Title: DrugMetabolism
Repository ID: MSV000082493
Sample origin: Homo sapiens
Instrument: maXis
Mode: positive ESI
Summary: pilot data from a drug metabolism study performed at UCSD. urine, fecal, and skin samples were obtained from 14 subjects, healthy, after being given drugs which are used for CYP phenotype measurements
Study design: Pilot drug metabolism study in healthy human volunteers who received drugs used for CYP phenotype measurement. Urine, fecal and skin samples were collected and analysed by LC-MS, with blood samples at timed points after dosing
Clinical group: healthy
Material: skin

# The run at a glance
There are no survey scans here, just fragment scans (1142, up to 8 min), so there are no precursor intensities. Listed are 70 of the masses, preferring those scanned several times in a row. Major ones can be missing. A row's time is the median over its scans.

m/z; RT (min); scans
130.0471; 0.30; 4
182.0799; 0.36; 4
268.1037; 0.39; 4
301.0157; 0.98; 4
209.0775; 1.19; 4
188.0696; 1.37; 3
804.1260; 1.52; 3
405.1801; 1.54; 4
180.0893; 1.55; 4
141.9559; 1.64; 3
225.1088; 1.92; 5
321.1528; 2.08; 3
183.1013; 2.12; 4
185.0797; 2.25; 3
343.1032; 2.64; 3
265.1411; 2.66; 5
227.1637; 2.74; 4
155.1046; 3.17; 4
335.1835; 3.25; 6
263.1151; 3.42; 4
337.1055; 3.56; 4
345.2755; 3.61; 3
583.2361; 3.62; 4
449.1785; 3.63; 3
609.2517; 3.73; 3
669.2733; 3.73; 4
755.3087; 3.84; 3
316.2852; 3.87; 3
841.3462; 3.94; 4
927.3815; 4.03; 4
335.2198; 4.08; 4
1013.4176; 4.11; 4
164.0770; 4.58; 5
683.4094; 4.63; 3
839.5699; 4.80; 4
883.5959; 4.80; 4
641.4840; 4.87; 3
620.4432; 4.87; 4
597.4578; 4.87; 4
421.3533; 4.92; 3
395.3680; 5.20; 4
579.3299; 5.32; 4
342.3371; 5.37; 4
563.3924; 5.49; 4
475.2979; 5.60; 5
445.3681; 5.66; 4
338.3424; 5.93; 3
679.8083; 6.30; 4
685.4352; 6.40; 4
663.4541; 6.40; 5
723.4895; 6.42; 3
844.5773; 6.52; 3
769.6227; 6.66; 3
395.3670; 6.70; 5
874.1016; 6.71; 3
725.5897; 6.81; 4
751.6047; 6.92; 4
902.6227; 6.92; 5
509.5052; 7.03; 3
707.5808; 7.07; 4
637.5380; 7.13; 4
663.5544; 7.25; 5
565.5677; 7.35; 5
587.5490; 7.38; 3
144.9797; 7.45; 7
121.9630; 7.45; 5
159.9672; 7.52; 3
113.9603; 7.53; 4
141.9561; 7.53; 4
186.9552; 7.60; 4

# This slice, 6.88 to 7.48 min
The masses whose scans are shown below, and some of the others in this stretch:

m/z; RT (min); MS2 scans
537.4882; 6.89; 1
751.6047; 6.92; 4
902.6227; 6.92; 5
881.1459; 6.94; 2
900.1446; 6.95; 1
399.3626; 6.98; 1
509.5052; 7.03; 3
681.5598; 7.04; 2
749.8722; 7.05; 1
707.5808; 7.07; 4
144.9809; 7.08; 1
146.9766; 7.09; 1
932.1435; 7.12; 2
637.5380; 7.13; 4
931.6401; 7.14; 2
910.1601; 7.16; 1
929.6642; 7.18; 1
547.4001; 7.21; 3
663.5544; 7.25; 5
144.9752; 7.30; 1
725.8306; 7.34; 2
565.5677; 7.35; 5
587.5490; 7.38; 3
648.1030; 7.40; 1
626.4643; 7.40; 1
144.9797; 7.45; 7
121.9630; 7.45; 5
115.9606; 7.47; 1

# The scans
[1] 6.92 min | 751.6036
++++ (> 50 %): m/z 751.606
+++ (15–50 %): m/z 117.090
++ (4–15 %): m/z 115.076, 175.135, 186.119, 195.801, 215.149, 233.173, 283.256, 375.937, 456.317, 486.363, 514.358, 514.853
Unassigned.

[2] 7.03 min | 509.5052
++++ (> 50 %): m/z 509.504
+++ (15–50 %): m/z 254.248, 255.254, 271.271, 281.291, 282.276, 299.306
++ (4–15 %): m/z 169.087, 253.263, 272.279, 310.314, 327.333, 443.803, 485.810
Ion C32H65N2O2+, likely [M+H]+ of C32H64N2O2; structure open. (p = 0.88). Class: Fatty Acyls. A better scan would help confirm this.
Ranked candidates for C32H64N2O2 [M+H]+: N-[2-(tetradecanoylamino)ethyl]hexadecanamide, CCCCCCCCCCCCCCCC(=O)NCCNC(=O)CCCCCCCCCCCCC, p=45%; other, p=55%
Peak assignments: 509.504 = C32H65N2O2+ precursor; 327.333 = C20H43N2O+; 299.306 = C18H39N2O+; 282.276 = C18H36NO+; 281.291 = C18H37N2+; 271.271 = C16H35N2O+; 254.248 = C16H32NO+; 253.263 = C16H33N2+

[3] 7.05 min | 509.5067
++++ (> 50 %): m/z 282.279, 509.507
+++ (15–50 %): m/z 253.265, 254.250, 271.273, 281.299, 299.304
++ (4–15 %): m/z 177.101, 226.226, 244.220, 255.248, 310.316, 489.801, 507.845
Ion formula C32H65N2O2+; adduct and structure open. A better scan would help confirm this.

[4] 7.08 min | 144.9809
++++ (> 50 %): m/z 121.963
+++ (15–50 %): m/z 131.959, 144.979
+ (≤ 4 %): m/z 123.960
Tentative composition C2H7ClO3P+. A better scan would help confirm this. Much of the strong signal is not assigned to this ion.

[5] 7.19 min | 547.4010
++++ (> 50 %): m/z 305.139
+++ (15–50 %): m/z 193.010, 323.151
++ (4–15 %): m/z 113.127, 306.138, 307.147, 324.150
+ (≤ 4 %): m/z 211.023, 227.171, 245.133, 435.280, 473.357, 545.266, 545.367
Ion C33H55O6+, likely [M+H]+ of C33H54O6; structure open. A better scan would help confirm this. (p = 0.89).
Ranked candidates for C33H54O6 [M+H]+: Tris(2-ethylhexyl)trimellitate, CCCCC(CC)COC(=O)c1ccc(C(=O)OCC(CC)CCCC)c(C(=O)OCC(CC)CCCC)c1, p=28%; trioctyl benzene-1,2,4-tricarboxylate, CCCCCCCCOC(=O)c1ccc(C(=O)OCCCCCCCC)c(C(=O)OCCCCCCCC)c1, p=16%; trioctan-2-yl benzene-1,2,4-tricarboxylate, CCCCCCC(C)OC(=O)c1ccc(C(=O)OC(C)CCCCCC)c(C(=O)OC(C)CCCCCC)c1, p=3%; other, p=53%
Peak assignments: 323.151 = C17H23O6+; 305.139 = C17H21O5+

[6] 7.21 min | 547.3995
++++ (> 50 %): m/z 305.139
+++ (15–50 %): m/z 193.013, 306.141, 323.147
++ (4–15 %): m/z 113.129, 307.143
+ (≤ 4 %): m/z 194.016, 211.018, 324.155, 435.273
Tentative: Tris(2-ethylhexyl)trimellitate (C33H54O6, [M+H]+), O=C(OCC(CC)CCCC)c1ccc(C(=O)OCC(CC)CCCC)c(C(=O)OCC(CC)CCCC)c1, or a close isomer. Compound class: Benzene and substituted derivatives.
Peak assignments: 435.273 = C25H39O6+; 323.147 = C17H23O6+; 305.139 = C17H21O5+; 193.013 = C9H5O5+

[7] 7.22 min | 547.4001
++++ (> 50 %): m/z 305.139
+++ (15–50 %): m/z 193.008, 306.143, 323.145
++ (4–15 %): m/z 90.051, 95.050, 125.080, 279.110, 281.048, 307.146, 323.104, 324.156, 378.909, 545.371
Ion C33H55O6+, likely [M+H]+ of C33H54O6; structure open. (p = 0.90). Class: Benzene and substituted derivatives.
Peak assignments: 323.145 = C17H23O6+; 305.139 = C17H21O5+; 95.050 = C6H7O+

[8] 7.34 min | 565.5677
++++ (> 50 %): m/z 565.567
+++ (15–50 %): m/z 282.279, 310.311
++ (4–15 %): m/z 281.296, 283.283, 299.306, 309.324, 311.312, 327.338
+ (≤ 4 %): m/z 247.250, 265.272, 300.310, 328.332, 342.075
[M+H]+ of C36H72N2O2; probably N-[2-(hexadecanoylamino)ethyl]octadecanamide, CCCCCCCCCCCCCCCCCC(=O)NCCNC(=O)CCCCCCCCCCCCCCC or a near isomer. (p = 0.72).
Peak assignments: 565.567 = C36H73N2O2+ precursor; 327.338 = C20H43N2O+; 310.311 = C20H40NO+; 309.324 = C20H41N2+; 299.306 = C18H39N2O+; 282.279 = C18H36NO+; 281.296 = C18H37N2+

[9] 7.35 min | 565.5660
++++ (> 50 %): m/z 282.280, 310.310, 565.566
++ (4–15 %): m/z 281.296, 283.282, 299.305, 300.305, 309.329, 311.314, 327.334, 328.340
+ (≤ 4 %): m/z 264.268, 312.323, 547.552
[M+H]+ of C36H72N2O2; probably N-[2-(hexadecanoylamino)ethyl]octadecanamide, CCCCCCCCCCCCCCCCCC(=O)NCCNC(=O)CCCCCCCCCCCCCCC or a near isomer. (p = 0.72).
Peak assignments: 565.566 = C36H73N2O2+ precursor; 547.552 = C36H71N2O+ (H2O lost); 327.334 = C20H43N2O+; 310.310 = C20H40NO+; 299.305 = C18H39N2O+; 282.280 = C18H36NO+; 281.296 = C18H37N2+

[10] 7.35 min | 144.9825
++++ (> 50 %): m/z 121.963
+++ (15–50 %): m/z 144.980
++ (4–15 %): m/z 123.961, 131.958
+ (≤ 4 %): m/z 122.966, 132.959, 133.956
Tentative composition C5H2N2NaS+. A better scan would help confirm this. Much of the strong signal is not assigned to this ion.

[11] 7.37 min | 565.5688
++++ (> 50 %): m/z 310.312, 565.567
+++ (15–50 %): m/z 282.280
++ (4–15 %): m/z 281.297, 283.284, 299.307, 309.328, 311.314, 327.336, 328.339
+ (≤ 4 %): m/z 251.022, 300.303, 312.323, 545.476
[M+H]+ of C36H72N2O2; probably N-[2-(hexadecanoylamino)ethyl]octadecanamide, CCCCCCCCCCCCCCCCCC(=O)NCCNC(=O)CCCCCCCCCCCCCCC or a near isomer. (p = 0.73). Class: Fatty Acyls.
Peak assignments: 565.567 = C36H73N2O2+ precursor; 327.336 = C20H43N2O+; 312.323 = C20H42NO+; 310.312 = C20H40NO+; 309.328 = C20H41N2+; 299.307 = C18H39N2O+; 282.280 = C18H36NO+; 281.297 = C18H37N2+

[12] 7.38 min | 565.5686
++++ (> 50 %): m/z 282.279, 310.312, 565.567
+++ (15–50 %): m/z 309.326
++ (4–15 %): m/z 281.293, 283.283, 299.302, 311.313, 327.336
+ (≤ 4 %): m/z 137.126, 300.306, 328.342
[M+H]+ of C36H72N2O2; probably N-[2-(hexadecanoylamino)ethyl]octadecanamide, CCCCCCCCCCCCCCCCCC(=O)NCCNC(=O)CCCCCCCCCCCCCCC or a near isomer. (p = 0.73). Class: Fatty Acyls.
Peak assignments: 565.567 = C36H73N2O2+ precursor; 327.336 = C20H43N2O+; 310.312 = C20H40NO+; 309.326 = C20H41N2+; 299.302 = C18H39N2O+; 282.279 = C18H36NO+; 281.293 = C18H37N2+

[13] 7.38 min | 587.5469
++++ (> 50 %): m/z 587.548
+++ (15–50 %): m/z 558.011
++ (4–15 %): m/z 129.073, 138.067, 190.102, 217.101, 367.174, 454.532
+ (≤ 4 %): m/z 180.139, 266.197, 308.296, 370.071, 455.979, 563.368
Comes out with scan 8, and together they fit one molecule, C36H72N2O2, as [M+H]+ there and [M+Na]+ here. So this ion is probably C36H72N2NaO2+.

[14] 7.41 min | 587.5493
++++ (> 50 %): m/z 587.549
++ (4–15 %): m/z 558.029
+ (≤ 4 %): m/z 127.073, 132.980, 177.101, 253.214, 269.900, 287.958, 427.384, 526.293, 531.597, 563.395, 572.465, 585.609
Appears at about the same time as scan 8, and together they fit one molecule, C36H72N2O2, as [M+H]+ there and [M+Na]+ here. That would make the ion C36H72N2NaO2+.

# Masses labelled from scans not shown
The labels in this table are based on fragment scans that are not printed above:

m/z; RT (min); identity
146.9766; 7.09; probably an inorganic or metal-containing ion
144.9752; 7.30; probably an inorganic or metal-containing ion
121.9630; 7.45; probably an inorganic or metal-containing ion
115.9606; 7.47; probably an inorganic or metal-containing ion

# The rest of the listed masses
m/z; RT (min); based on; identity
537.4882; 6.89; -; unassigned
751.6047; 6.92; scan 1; unassigned
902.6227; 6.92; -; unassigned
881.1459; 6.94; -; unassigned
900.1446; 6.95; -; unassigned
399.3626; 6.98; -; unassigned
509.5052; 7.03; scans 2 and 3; probably C32H64N2O2 [M+H]+
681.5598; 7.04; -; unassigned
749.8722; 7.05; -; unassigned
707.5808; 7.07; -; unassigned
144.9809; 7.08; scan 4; tentatively C2H7ClO3P+ (the spectrum may be mixed)
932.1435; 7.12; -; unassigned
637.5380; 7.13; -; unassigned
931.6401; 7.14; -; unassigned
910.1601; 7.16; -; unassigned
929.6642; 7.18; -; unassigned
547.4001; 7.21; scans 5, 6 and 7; tentatively Tris(2-ethylhexyl)trimellitate or an isomer, C33H54O6 [M+H]+, usually a lab contaminant
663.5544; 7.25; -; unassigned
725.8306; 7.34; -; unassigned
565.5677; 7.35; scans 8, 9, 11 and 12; likely N-[2-(hexadecanoylamino)ethyl]octadecanamide or an isomer, C36H72N2O2 [M+H]+, usually a lab contaminant
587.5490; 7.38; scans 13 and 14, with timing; probably [M+Na]+ of the molecule that gives 565.5677 (likely N-[2-(hexadecanoylamino)ethyl]octadecanamide or an isomer), usually a lab contaminant
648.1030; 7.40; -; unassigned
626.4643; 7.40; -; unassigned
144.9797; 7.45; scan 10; tentatively C5H2N2NaS+ (the spectrum may be mixed)

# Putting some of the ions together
- At 7.35 min, 2 masses probably come from one molecule, likely N-[2-(hexadecanoylamino)ethyl]octadecanamide or an isomer (C36H72N2O2), usually a lab contaminant: 565.5677 [M+H]+ and 587.5490 [M+Na]+.